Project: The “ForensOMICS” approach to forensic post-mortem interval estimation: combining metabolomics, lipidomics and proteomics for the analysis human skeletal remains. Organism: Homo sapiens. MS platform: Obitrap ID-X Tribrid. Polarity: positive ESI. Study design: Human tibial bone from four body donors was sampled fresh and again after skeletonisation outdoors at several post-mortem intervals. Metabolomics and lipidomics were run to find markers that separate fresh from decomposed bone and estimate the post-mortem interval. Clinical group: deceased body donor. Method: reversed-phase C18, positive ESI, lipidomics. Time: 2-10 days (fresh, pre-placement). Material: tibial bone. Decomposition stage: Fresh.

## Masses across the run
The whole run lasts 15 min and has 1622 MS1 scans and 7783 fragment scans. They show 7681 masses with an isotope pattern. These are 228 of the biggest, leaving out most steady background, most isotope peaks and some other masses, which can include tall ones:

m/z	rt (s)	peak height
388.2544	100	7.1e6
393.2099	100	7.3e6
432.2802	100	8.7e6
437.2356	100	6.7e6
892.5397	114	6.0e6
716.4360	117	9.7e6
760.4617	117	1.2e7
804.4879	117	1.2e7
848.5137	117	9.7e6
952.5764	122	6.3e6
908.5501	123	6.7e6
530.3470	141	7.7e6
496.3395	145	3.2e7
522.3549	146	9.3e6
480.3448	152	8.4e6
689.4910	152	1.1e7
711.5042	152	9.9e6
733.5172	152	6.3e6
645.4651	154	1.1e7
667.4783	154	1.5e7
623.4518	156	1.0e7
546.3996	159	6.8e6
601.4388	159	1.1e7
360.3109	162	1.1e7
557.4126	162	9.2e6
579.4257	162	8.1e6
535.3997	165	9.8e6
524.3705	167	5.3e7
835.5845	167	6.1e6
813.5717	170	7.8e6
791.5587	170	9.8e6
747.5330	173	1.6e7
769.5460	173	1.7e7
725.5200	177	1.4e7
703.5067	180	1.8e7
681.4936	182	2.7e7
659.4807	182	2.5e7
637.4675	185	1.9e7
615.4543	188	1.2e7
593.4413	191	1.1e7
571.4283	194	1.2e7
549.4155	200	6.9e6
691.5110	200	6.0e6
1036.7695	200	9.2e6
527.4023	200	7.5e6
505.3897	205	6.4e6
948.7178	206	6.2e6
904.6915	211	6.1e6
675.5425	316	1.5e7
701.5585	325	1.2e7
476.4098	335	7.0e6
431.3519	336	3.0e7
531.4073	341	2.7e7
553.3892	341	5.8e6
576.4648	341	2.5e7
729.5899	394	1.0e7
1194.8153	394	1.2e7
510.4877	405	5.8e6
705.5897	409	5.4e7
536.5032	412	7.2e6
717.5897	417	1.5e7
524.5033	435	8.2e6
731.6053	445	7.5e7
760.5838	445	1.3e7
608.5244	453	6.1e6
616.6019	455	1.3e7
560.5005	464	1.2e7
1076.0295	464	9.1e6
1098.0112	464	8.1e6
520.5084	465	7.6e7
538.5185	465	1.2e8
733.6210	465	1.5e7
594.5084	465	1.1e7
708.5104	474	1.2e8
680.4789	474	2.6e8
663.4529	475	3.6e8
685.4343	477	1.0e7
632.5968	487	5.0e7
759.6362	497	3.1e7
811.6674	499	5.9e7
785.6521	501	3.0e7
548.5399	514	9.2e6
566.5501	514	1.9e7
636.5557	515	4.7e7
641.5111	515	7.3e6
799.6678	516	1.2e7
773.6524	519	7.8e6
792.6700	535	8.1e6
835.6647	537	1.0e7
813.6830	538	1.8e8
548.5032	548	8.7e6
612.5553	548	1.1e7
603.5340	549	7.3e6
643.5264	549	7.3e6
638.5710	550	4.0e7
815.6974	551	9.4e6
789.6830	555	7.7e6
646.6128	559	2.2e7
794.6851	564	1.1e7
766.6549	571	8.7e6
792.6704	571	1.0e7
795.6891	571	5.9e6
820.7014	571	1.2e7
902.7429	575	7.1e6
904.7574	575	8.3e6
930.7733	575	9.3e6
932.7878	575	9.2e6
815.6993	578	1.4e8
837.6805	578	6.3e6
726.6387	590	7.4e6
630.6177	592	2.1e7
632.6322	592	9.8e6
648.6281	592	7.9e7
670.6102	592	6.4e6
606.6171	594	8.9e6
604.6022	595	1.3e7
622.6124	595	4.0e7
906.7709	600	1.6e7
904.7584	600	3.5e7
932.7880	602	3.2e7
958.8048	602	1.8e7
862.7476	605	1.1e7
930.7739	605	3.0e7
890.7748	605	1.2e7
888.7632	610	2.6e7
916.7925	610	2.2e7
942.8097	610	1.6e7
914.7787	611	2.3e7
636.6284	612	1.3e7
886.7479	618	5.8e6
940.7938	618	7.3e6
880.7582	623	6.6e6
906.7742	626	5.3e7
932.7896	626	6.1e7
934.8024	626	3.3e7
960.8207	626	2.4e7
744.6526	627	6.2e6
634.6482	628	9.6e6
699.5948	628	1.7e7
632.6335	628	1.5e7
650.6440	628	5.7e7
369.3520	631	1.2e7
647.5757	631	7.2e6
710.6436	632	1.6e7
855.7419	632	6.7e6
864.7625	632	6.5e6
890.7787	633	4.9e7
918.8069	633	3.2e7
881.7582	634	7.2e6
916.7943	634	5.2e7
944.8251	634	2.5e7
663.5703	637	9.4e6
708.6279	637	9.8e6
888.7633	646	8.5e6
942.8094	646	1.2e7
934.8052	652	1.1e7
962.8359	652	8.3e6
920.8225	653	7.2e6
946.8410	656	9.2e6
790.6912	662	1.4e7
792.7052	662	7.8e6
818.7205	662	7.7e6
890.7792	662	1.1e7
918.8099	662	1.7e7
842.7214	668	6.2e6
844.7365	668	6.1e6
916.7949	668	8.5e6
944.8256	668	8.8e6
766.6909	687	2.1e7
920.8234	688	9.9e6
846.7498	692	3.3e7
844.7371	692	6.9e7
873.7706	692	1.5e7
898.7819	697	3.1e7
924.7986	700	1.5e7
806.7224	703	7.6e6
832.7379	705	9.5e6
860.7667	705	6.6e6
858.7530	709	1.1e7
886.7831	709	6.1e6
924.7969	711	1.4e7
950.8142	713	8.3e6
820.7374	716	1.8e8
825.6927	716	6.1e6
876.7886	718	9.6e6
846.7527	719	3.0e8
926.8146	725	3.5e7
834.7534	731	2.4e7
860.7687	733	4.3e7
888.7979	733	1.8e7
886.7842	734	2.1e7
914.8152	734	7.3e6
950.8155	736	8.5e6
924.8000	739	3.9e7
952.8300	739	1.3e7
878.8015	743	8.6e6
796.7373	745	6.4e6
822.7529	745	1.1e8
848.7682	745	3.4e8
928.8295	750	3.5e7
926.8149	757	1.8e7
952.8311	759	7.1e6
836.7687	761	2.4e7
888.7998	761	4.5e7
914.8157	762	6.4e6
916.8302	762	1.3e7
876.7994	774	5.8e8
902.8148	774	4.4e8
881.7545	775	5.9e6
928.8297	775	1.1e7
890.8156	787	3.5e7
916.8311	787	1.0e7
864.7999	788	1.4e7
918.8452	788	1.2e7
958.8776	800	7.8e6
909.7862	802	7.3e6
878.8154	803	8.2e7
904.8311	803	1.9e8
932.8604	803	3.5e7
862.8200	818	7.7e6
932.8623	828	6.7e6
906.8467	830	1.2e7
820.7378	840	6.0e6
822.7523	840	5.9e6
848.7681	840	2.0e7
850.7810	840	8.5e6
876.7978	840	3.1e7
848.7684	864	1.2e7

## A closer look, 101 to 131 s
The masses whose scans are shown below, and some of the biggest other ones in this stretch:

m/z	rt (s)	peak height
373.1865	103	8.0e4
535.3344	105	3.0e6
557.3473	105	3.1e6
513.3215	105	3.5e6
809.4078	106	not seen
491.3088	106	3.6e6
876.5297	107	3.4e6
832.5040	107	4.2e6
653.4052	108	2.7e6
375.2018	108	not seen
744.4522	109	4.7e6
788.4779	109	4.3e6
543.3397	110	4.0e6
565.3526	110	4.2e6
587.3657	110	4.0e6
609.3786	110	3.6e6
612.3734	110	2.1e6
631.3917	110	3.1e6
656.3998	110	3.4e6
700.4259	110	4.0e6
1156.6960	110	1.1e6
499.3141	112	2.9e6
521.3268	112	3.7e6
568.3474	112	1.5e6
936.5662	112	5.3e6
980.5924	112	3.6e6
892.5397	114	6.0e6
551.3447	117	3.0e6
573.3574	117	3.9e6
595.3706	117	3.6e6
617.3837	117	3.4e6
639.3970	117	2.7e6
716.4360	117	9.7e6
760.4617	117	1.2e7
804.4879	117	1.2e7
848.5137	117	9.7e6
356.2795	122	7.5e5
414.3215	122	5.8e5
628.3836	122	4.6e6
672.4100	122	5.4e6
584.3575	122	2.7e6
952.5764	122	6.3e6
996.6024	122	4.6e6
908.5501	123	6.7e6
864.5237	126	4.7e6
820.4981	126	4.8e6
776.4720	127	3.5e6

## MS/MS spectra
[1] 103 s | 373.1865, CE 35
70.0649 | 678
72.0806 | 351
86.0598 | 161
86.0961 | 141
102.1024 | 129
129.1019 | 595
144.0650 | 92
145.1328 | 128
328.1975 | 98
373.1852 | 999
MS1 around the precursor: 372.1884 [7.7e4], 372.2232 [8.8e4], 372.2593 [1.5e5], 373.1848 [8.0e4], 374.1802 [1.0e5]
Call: Tentative composition C19H25N4O4+. A better scan would help confirm this.
Annotated peaks: m/z 70.0649 C4H8N+ | m/z 72.0806 C4H10N+ | m/z 86.0598 C4H8NO+ | m/z 86.0961 C5H12N+ | m/z 102.1024 C4H12N3+ | m/z 129.1019 C6H13N2O+ | m/z 144.0650 C6H10NO3+ | m/z 145.1328 C7H17N2O+ | m/z 373.1852 precursor

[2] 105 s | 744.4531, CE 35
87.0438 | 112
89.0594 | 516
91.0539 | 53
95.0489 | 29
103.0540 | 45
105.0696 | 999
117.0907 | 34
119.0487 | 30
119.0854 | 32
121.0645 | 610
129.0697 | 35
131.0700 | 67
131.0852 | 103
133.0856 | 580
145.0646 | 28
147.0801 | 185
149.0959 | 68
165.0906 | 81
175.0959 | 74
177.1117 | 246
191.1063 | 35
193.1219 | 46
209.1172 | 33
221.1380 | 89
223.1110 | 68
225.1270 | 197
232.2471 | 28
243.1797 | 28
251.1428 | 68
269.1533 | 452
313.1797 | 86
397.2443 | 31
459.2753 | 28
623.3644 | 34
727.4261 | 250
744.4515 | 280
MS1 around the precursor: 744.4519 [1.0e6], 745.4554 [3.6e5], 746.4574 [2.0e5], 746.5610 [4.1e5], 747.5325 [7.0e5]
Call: C38H66NO13+; most likely C38H62O13 as [M+NH4]+. No structure assigned.
Annotated peaks: m/z 87.0438 C4H7O2+ | m/z 89.0594 C4H9O2+ | m/z 91.0539 C7H7+ | m/z 103.0540 C8H7+ | m/z 105.0696 C8H9+ | m/z 121.0645 C8H9O+ | m/z 131.0700 C6H11O3+ | m/z 131.0852 C10H11+ | m/z 147.0801 C10H11O+ | m/z 149.0959 C10H13O+ | m/z 165.0906 C10H13O2+ | m/z 175.0959 C8H15O4+ | m/z 177.1117 C8H17O4+ | m/z 193.1219 C12H17O2+ | m/z 221.1380 C10H21O5+ | m/z 223.1110 C16H15O+ | m/z 225.1270 C16H17O+ | m/z 251.1428 C18H19O+ | m/z 269.1533 C18H21O2+ | m/z 313.1797 C20H25O3+ | m/z 727.4261 C38H63O13+ loss of NH3 | m/z 744.4515 precursor

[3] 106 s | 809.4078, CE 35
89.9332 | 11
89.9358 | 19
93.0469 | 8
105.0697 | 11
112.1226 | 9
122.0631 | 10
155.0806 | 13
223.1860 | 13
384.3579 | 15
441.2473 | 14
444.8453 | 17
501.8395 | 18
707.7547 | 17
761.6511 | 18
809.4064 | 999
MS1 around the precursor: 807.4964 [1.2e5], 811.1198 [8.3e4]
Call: Tentative composition C40H66KO14+. This ion alone may not settle the call.

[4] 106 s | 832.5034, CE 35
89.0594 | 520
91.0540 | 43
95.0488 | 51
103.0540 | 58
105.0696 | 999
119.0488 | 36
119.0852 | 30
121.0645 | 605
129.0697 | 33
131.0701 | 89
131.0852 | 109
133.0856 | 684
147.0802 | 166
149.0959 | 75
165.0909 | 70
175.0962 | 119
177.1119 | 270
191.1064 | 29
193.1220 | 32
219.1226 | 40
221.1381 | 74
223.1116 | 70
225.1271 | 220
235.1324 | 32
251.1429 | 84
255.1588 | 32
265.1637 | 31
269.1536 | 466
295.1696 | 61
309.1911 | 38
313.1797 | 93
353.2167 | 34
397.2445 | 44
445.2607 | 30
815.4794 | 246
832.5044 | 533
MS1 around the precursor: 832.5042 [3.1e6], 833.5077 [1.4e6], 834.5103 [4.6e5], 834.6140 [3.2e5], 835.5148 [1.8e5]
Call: C42H74NO15+; most likely C42H70O15 as [M+NH4]+. No structure assigned.
Annotated peaks: m/z 89.0594 C4H9O2+ | m/z 91.0540 C7H7+ | m/z 95.0488 C6H7O+ | m/z 103.0540 C8H7+ | m/z 105.0696 C8H9+ | m/z 121.0645 C8H9O+ | m/z 131.0701 C6H11O3+ | m/z 131.0852 C10H11+ | m/z 147.0802 C10H11O+ | m/z 149.0959 C10H13O+ | m/z 165.0909 C10H13O2+ | m/z 175.0962 C8H15O4+ | m/z 177.1119 C8H17O4+ | m/z 221.1381 C10H21O5+ | m/z 223.1116 C16H15O+ | m/z 225.1271 C16H17O+ | m/z 251.1429 C18H19O+ | m/z 269.1536 C18H21O2+ | m/z 313.1797 C20H25O3+ | m/z 815.4794 C42H71O15+ loss of NH3 | m/z 832.5044 precursor

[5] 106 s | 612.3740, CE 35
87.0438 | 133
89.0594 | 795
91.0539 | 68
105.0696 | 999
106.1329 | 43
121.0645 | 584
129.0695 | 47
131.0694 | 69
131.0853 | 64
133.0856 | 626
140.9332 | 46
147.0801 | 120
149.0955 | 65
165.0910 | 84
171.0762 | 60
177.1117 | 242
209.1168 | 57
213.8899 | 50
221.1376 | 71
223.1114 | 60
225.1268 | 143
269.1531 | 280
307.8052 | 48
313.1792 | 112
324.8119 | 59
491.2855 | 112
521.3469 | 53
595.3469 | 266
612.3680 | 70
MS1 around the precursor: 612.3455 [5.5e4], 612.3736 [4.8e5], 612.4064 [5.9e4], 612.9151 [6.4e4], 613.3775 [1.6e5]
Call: C32H54NO10+; most likely C32H50O10 as [M+NH4]+. No structure assigned.
Structure candidates for C32H50O10 [M+NH4]+, most likely first: CC(c1ccccc1)c1ccc(OCCOCCOCCOCCOCCOCCOCCOCCOCCO)cc1 (in silico) 0.09 | OCCOCCOCCOCCOCCOCCOCCOCCOCCOc1ccccc1CCc1ccccc1 (in silico) 0.03 | not listed 0.88
Annotated peaks: m/z 87.0438 C4H7O2+ | m/z 89.0594 C4H9O2+ | m/z 91.0539 C7H7+ | m/z 105.0696 C8H9+ | m/z 121.0645 C8H9O+ | m/z 129.0695 C10H9+ | m/z 131.0694 C6H11O3+ | m/z 131.0853 C10H11+ | m/z 147.0801 C10H11O+ | m/z 149.0955 C10H13O+ | m/z 165.0910 C10H13O2+ | m/z 177.1117 C8H17O4+ | m/z 209.1168 C12H17O3+ | m/z 221.1376 C10H21O5+ | m/z 223.1114 C16H15O+ | m/z 225.1268 C16H17O+ | m/z 269.1531 C18H21O2+ | m/z 313.1792 C20H25O3+ | m/z 521.3469 C30H49O7+ loss of C2H5NO3 | m/z 595.3469 C32H51O10+ loss of NH3 | m/z 612.3680 precursor

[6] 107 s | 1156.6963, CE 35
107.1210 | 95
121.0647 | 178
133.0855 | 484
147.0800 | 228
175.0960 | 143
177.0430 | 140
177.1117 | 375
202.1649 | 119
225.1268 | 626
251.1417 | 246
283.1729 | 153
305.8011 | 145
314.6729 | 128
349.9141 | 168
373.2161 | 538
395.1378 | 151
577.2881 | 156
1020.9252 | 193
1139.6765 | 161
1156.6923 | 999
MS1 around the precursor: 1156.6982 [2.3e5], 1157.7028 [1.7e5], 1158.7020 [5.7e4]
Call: Fragments with one fitting formula: 121.0647 C8H9O+. No formula scored well. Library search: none.

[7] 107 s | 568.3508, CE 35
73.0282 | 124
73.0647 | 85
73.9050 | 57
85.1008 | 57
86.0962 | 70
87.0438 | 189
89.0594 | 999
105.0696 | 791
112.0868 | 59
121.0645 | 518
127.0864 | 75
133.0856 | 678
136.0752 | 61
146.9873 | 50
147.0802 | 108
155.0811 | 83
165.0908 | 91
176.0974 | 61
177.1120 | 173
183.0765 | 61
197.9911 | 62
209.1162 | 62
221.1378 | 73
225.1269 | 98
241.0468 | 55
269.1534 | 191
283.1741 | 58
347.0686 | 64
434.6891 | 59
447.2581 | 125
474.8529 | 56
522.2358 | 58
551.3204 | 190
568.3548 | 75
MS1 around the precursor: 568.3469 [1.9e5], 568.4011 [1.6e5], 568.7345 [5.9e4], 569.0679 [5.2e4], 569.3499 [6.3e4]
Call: Fragments with one fitting formula: 165.0908 C10H13O2+, 155.0811 C7H11N2O2+, 136.0752 C8H10NO+, 127.0864 C6H11N2O+, 121.0645 C8H9O+, 112.0868 C5H10N3+, 105.0696 C8H9+, 89.0594 C4H9O2+, 87.0438 C4H7O2+, 86.0962 C5H12N+, 85.1008 C6H13+, 73.0647 C4H9O+, 73.0282 C3H5O2+. Possible markers: 89.0594 (polyethylene glycol unit). No formula scored well. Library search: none. The spectrum may be mixed.

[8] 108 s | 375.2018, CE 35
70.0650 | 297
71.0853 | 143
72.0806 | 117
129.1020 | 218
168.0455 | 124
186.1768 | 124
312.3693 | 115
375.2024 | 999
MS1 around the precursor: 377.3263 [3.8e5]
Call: Tentative composition C19H27N4O4+.
Annotated peaks: m/z 70.0650 C4H8N+ | m/z 71.0853 C5H11+ | m/z 72.0806 C4H10N+ | m/z 129.1020 C6H13N2O+ | m/z 375.2024 precursor

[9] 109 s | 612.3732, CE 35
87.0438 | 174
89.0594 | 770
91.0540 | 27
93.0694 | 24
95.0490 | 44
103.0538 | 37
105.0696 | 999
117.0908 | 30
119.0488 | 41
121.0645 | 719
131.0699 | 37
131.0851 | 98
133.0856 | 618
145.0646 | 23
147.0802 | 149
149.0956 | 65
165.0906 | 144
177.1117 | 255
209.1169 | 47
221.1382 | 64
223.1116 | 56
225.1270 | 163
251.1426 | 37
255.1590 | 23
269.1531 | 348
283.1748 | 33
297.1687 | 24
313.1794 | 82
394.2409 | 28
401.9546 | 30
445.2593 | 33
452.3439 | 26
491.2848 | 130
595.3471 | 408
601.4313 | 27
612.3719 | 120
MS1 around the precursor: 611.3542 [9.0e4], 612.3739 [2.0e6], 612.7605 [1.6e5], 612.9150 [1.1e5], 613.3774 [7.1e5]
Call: C32H54NO10+; most likely C32H50O10 as [M+NH4]+. No structure assigned.
Structure candidates for C32H50O10 [M+NH4]+, most likely first: CC(c1ccccc1)c1ccc(OCCOCCOCCOCCOCCOCCOCCOCCOCCO)cc1 (in silico) 0.09 | OCCOCCOCCOCCOCCOCCOCCOCCOCCOc1ccccc1CCc1ccccc1 (in silico) 0.03 | not listed 0.88
Annotated peaks: m/z 87.0438 C4H7O2+ | m/z 89.0594 C4H9O2+ | m/z 95.0490 C6H7O+ | m/z 105.0696 C8H9+ | m/z 119.0488 C8H7O+ | m/z 121.0645 C8H9O+ | m/z 131.0851 C10H11+ | m/z 147.0802 C10H11O+ | m/z 149.0956 C10H13O+ | m/z 165.0906 C10H13O2+ | m/z 177.1117 C8H17O4+ | m/z 209.1169 C12H17O3+ | m/z 221.1382 C10H21O5+ | m/z 223.1116 C16H15O+ | m/z 225.1270 C16H17O+ | m/z 269.1531 C18H21O2+ | m/z 313.1794 C20H25O3+ | m/z 491.2848 C24H43O10+ loss of C8H11N | m/z 595.3471 C32H51O10+ loss of NH3 | m/z 612.3719 precursor

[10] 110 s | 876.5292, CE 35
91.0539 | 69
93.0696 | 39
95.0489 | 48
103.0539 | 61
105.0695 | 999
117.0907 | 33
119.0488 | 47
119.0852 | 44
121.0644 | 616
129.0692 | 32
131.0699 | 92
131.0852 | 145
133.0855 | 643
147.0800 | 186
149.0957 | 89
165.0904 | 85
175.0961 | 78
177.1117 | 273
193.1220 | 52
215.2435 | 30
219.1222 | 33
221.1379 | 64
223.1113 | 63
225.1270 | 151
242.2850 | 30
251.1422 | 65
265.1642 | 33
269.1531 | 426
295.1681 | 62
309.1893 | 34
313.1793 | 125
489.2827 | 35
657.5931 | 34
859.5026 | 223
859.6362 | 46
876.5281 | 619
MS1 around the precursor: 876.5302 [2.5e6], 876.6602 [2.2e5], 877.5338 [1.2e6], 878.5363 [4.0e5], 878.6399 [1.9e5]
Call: C44H78NO16+; most likely C44H74O16 as [M+NH4]+. No structure assigned.
Structure candidates for C44H74O16 [M+NH4]+, most likely first: OCCOCCOCCOCCOCCOCCOCCOCCOCCOCCOCCOCCOCCOCCOCCOc1ccc(CCc2ccccc2)cc1 (in silico) 0.06 | CC(c1ccccc1)c1ccc(OCCOCCOCCOCCOCCOCCOCCOCCOCCOCCOCCOCCOCCOCCOCCO)cc1 (in silico) 0.04 | not listed 0.90
Annotated peaks: m/z 91.0539 C7H7+ | m/z 95.0489 C6H7O+ | m/z 103.0539 C8H7+ | m/z 105.0695 C8H9+ | m/z 119.0488 C8H7O+ | m/z 119.0852 C9H11+ | m/z 121.0644 C8H9O+ | m/z 131.0699 C6H11O3+ | m/z 131.0852 C10H11+ | m/z 147.0800 C10H11O+ | m/z 149.0957 C10H13O+ | m/z 165.0904 C10H13O2+ | m/z 175.0961 C8H15O4+ | m/z 177.1117 C8H17O4+ | m/z 193.1220 C12H17O2+ | m/z 221.1379 C10H21O5+ | m/z 223.1113 C16H15O+ | m/z 225.1270 C16H17O+ | m/z 251.1422 C18H19O+ | m/z 269.1531 C18H21O2+ | m/z 295.1681 C20H23O2+ | m/z 313.1793 C20H25O3+ | m/z 859.5026 C44H75O16+ loss of NH3 | m/z 876.5281 precursor

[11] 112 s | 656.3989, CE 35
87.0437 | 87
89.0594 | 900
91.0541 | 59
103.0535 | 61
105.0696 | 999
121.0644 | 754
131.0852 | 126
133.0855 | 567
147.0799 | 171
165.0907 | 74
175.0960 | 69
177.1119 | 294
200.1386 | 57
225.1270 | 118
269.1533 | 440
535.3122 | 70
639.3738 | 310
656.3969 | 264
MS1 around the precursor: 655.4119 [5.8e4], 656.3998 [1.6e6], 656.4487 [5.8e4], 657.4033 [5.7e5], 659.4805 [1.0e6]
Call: C34H58NO11+; most likely C34H54O11 as [M+NH4]+. No structure assigned.
Structure candidates for C34H54O11 [M+NH4]+, most likely first: CC(c1ccccc1)c1ccc(OCCOCCOCCOCCOCCOCCOCCOCCOCCOCCO)cc1 (in silico) 0.08 | CC(c1ccccc1)c1ccccc1OCCOCCOCCOCCOCCOCCOCCOCCOCCOCCO (in silico) 0.03 | not listed 0.89
Annotated peaks: m/z 87.0437 C4H7O2+ | m/z 89.0594 C4H9O2+ | m/z 91.0541 C7H7+ | m/z 103.0535 C8H7+ | m/z 105.0696 C8H9+ | m/z 121.0644 C8H9O+ | m/z 131.0852 C10H11+ | m/z 147.0799 C10H11O+ | m/z 165.0907 C10H13O2+ | m/z 175.0960 C8H15O4+ | m/z 177.1119 C8H17O4+ | m/z 225.1270 C16H17O+ | m/z 269.1533 C18H21O2+ | m/z 639.3738 C34H55O11+ loss of NH3 | m/z 656.3969 precursor

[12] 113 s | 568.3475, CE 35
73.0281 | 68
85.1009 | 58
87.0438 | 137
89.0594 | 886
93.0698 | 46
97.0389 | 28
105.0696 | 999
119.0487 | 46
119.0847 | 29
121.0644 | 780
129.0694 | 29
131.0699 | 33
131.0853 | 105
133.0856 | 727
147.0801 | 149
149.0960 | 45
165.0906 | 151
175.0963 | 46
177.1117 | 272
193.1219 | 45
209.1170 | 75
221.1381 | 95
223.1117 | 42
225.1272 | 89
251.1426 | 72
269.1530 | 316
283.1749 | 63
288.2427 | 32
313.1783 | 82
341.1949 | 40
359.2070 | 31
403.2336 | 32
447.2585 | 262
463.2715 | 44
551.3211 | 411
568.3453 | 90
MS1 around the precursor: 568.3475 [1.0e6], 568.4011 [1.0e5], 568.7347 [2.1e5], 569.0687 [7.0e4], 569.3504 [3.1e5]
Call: C30H50NO9+; most likely C30H46O9 as [M+NH4]+. No structure assigned.
Structure candidates for C30H46O9 [M+NH4]+, most likely first: CC(c1ccccc1)c1ccc(OCCOCCOCCOCCOCCOCCOCCOCCO)cc1 (in silico) 0.10 | not listed 0.90
Annotated peaks: m/z 73.0281 C3H5O2+ | m/z 85.1009 C6H13+ | m/z 87.0438 C4H7O2+ | m/z 89.0594 C4H9O2+ | m/z 93.0698 C7H9+ | m/z 105.0696 C8H9+ | m/z 119.0487 C8H7O+ | m/z 121.0644 C8H9O+ | m/z 131.0853 C10H11+ | m/z 147.0801 C10H11O+ | m/z 149.0960 C10H13O+ | m/z 165.0906 C10H13O2+ | m/z 175.0963 C8H15O4+ | m/z 177.1117 C8H17O4+ | m/z 193.1219 C12H17O2+ | m/z 209.1170 C12H17O3+ | m/z 221.1381 C10H21O5+ | m/z 223.1117 C16H15O+ | m/z 225.1272 C16H17O+ | m/z 251.1426 C18H19O+ | m/z 269.1530 C18H21O2+ | m/z 283.1749 C12H27O7+ | m/z 447.2585 C22H39O9+ loss of C8H11N | m/z 551.3211 C30H47O9+ loss of NH3 | m/z 568.3453 precursor

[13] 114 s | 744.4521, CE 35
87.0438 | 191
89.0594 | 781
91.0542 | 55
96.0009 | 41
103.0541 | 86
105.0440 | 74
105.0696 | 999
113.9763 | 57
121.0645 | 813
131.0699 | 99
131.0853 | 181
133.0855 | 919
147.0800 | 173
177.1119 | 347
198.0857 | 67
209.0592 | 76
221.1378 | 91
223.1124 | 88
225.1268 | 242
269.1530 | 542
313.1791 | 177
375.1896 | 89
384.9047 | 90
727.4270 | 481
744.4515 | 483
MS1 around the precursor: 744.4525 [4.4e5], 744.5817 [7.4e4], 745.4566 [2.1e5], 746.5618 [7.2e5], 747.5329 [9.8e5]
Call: C38H66NO13+; most likely C38H62O13 as [M+NH4]+. No structure assigned.
Annotated peaks: m/z 87.0438 C4H7O2+ | m/z 89.0594 C4H9O2+ | m/z 91.0542 C7H7+ | m/z 103.0541 C8H7+ | m/z 105.0696 C8H9+ | m/z 121.0645 C8H9O+ | m/z 131.0699 C6H11O3+ | m/z 131.0853 C10H11+ | m/z 147.0800 C10H11O+ | m/z 177.1119 C8H17O4+ | m/z 209.0592 C14H9O2+ | m/z 221.1378 C10H21O5+ | m/z 225.1268 C16H17O+ | m/z 269.1530 C18H21O2+ | m/z 313.1791 C20H25O3+ | m/z 727.4270 C38H63O13+ loss of NH3 | m/z 744.4515 precursor

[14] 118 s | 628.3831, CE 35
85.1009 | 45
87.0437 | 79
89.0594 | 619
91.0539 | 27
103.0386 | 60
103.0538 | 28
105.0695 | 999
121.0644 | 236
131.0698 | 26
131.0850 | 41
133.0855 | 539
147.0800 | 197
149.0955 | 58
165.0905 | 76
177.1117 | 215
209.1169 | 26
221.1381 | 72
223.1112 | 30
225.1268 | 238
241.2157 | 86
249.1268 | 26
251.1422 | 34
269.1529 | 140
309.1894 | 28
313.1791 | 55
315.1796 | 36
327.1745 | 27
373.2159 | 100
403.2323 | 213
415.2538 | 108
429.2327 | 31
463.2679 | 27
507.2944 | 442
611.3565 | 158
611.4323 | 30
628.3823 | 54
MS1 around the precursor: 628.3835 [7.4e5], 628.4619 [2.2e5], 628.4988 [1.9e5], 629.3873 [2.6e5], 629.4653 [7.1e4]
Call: Tentative composition C36H54NO8+.
Annotated peaks: m/z 85.1009 C6H13+ | m/z 87.0437 C4H7O2+ | m/z 103.0386 C4H7O3+ | m/z 105.0695 C8H9+ | m/z 121.0644 C8H9O+ | m/z 131.0850 C10H11+ | m/z 147.0800 C10H11O+ | m/z 149.0955 C10H13O+ | m/z 165.0905 C10H13O2+ | m/z 225.1268 C16H17O+ | m/z 241.2157 C15H29O2+ | m/z 269.1529 C18H21O2+ | m/z 313.1791 C20H25O3+ | m/z 403.2323 C20H35O8+ | m/z 415.2538 C21H37NO7+• | m/z 507.2944 C28H43O8+ loss of C8H11N | m/z 611.3565 C36H51O8+ loss of NH3 | m/z 628.3823 precursor

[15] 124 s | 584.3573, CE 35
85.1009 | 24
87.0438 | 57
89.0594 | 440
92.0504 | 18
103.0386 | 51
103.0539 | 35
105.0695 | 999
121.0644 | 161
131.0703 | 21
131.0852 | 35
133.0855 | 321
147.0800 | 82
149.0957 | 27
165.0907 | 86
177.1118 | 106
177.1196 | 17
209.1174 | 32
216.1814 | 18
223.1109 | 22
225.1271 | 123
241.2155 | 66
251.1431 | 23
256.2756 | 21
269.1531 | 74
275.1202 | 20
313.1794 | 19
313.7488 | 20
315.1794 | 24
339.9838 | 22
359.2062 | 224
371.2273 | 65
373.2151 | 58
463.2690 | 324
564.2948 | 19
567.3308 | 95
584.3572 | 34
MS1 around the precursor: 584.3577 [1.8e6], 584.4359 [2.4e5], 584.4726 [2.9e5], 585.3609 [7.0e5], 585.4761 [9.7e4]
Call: Precursor ion composition C34H50NO7+; no structure assigned.
Annotated peaks: m/z 87.0438 C4H7O2+ | m/z 103.0386 C4H7O3+ | m/z 105.0695 C8H9+ | m/z 121.0644 C8H9O+ | m/z 147.0800 C10H11O+ | m/z 165.0907 C10H13O2+ | m/z 225.1271 C16H17O+ | m/z 241.2155 C15H29O2+ | m/z 269.1531 C18H21O2+ | m/z 359.2062 C18H31O7+ | m/z 463.2690 C26H39O7+ loss of C8H11N | m/z 567.3308 C34H47O7+ loss of NH3 | m/z 584.3572 precursor

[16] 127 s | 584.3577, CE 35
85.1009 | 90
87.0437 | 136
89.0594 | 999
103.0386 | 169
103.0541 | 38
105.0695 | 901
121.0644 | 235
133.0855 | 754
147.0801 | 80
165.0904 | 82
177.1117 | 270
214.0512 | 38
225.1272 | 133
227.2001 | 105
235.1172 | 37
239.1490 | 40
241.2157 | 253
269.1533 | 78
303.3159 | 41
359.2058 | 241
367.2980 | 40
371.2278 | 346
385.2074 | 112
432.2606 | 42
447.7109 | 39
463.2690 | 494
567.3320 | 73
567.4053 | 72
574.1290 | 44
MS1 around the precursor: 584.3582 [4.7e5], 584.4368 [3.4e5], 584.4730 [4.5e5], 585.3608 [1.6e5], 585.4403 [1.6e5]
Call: Tentative formulas, best first: C34H50NO7+, score 0.91. Assuming C34H50NO7+: assigned ions: 567.3320 C34H47O7+, 463.2690 C26H39O7+, 367.2980 C26H39O+, 359.2058 C18H31O7+, 269.1533 C18H21O2+, 241.2157 C15H29O2+, 239.1490 C10H23O6+, 227.2001 C14H27O2+, 225.1272 C16H17O+, 165.0904 C10H13O2+, 147.0801 C10H11O+, 121.0644 C8H9O+, 105.0695 C8H9+, 103.0386 C4H7O3+, 87.0437 C4H7O2+, 85.1009 C6H13+. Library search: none. The spectrum may be mixed.

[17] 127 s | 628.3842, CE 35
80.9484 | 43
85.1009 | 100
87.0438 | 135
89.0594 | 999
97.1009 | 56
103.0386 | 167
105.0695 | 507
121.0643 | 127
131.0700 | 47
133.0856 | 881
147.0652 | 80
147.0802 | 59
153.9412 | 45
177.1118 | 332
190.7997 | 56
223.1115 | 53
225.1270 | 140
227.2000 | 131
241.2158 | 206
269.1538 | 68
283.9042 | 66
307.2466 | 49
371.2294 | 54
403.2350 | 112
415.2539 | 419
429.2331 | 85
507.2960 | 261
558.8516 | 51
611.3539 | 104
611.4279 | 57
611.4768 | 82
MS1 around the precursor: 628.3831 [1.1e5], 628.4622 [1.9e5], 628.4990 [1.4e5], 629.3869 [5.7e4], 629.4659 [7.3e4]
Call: Tentative composition C36H54NO8+. The spectrum may be mixed.
Annotated peaks: m/z 85.1009 C6H13+ | m/z 87.0438 C4H7O2+ | m/z 97.1009 C7H13+ | m/z 103.0386 C4H7O3+ | m/z 105.0695 C8H9+ | m/z 121.0643 C8H9O+ | m/z 131.0700 C6H11O3+ | m/z 147.0652 C6H11O4+ | m/z 147.0802 C10H11O+ | m/z 223.1115 C16H15O+ | m/z 225.1270 C16H17O+ | m/z 227.2000 C14H27O2+ | m/z 241.2158 C15H29O2+ | m/z 269.1538 C18H21O2+ | m/z 307.2466 C16H35O5+ | m/z 403.2350 C23H33NO5+• | m/z 415.2539 C21H37NO7+• | m/z 507.2960 C31H41NO5+• | m/z 611.3539 C36H51O8+ loss of NH3

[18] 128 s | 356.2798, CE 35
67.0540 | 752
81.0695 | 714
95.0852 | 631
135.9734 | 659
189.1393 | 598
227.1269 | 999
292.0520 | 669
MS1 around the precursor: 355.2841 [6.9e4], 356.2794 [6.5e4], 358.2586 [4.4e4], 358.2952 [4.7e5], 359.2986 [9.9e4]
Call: C20H38NO4+; most likely C20H34O4 as [M+NH4]+. No structure assigned. A better scan would help confirm this.
Annotated peaks: m/z 67.0540 C5H7+ | m/z 81.0695 C6H9+ | m/z 95.0852 C7H11+ | m/z 227.1269 C12H19O4+ loss of C8H19N

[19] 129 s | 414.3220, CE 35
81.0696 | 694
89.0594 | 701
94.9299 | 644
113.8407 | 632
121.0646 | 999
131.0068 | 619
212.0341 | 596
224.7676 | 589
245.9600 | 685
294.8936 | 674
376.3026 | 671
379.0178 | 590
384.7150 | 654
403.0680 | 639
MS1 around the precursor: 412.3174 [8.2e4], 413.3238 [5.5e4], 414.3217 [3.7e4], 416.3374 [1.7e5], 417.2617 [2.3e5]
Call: Tentative composition C23H44NO5+. A better scan would help confirm this.

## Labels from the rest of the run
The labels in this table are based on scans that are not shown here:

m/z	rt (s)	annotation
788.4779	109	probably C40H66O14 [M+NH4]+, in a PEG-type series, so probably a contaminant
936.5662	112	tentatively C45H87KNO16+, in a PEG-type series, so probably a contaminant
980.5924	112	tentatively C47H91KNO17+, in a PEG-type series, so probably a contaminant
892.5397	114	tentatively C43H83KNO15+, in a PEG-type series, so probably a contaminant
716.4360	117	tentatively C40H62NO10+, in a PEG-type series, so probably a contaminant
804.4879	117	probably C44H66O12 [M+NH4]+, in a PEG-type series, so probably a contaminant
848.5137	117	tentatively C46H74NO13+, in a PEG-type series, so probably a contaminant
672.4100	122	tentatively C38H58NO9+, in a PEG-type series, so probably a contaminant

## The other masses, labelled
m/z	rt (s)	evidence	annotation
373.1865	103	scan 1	tentatively C19H25N4O4+
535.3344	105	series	likely a PEG-type polymer or detergent, in a series 44.026 Da apart in neutral mass
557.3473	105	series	likely a PEG-type polymer or detergent, in a series 44.026 Da apart in neutral mass
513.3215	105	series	likely a PEG-type polymer or detergent, in a series 44.026 Da apart in neutral mass
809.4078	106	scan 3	tentatively C40H66KO14+ (not in the survey scan, so doubtful)
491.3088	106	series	likely a PEG-type polymer or detergent, in a series 44.026 Da apart in neutral mass
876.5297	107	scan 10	probably C44H74O16 [M+NH4]+, in a PEG-type series, so probably a contaminant
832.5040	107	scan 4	probably C42H70O15 [M+NH4]+, in a PEG-type series, so probably a contaminant
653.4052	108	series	likely a PEG-type polymer or detergent, in a series 44.026 Da apart in neutral mass
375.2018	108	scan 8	tentatively C19H27N4O4+ (not in the survey scan, so doubtful)
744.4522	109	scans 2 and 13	probably C38H62O13 [M+NH4]+, in a PEG-type series, so probably a contaminant
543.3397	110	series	likely a PEG-type polymer or detergent, in a series 44.026 Da apart in neutral mass
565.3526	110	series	likely a PEG-type polymer or detergent, in a series 44.026 Da apart in neutral mass
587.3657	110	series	likely a PEG-type polymer or detergent, in a series 44.026 Da apart in neutral mass
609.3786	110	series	likely a PEG-type polymer or detergent, in a series 44.026 Da apart in neutral mass
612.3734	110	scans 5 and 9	probably C32H50O10 [M+NH4]+, in a PEG-type series, so probably a contaminant
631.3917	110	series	likely a PEG-type polymer or detergent, in a series 44.026 Da apart in neutral mass
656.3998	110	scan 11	probably C34H54O11 [M+NH4]+, in a PEG-type series, so probably a contaminant
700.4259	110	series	likely a PEG-type polymer or detergent, in a series 44.026 Da apart in neutral mass
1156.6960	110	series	likely a PEG-type polymer or detergent, in a series 44.026 Da apart in neutral mass
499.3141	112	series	likely a PEG-type polymer or detergent, in a series 44.026 Da apart in neutral mass
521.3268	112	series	likely a PEG-type polymer or detergent, in a series 44.026 Da apart in neutral mass
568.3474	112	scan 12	probably C30H46O9 [M+NH4]+, in a PEG-type series, so probably a contaminant
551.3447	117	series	likely a PEG-type polymer or detergent, in a series 44.026 Da apart in neutral mass
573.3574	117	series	likely a PEG-type polymer or detergent, in a series 44.026 Da apart in neutral mass
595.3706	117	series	likely a PEG-type polymer or detergent, in a series 44.026 Da apart in neutral mass
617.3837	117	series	likely a PEG-type polymer or detergent, in a series 44.026 Da apart in neutral mass
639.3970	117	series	likely a PEG-type polymer or detergent, in a series 44.026 Da apart in neutral mass
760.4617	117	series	likely a PEG-type polymer or detergent, in a series 44.026 Da apart in neutral mass
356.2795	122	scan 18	probably C20H34O4 [M+NH4]+
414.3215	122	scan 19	tentatively C23H44NO5+, in a PEG-type series, so probably a contaminant
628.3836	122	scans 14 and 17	tentatively C36H54NO8+, in a PEG-type series, so probably a contaminant
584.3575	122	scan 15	C34H50NO7+, in a PEG-type series, so probably a contaminant
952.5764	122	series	likely a PEG-type polymer or detergent, in a series 44.026 Da apart in neutral mass
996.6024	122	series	likely a PEG-type polymer or detergent, in a series 44.026 Da apart in neutral mass
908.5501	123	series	likely a PEG-type polymer or detergent, in a series 44.026 Da apart in neutral mass
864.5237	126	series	likely a PEG-type polymer or detergent, in a series 44.026 Da apart in neutral mass
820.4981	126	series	likely a PEG-type polymer or detergent, in a series 44.026 Da apart in neutral mass
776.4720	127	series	likely a PEG-type polymer or detergent, in a series 44.026 Da apart in neutral mass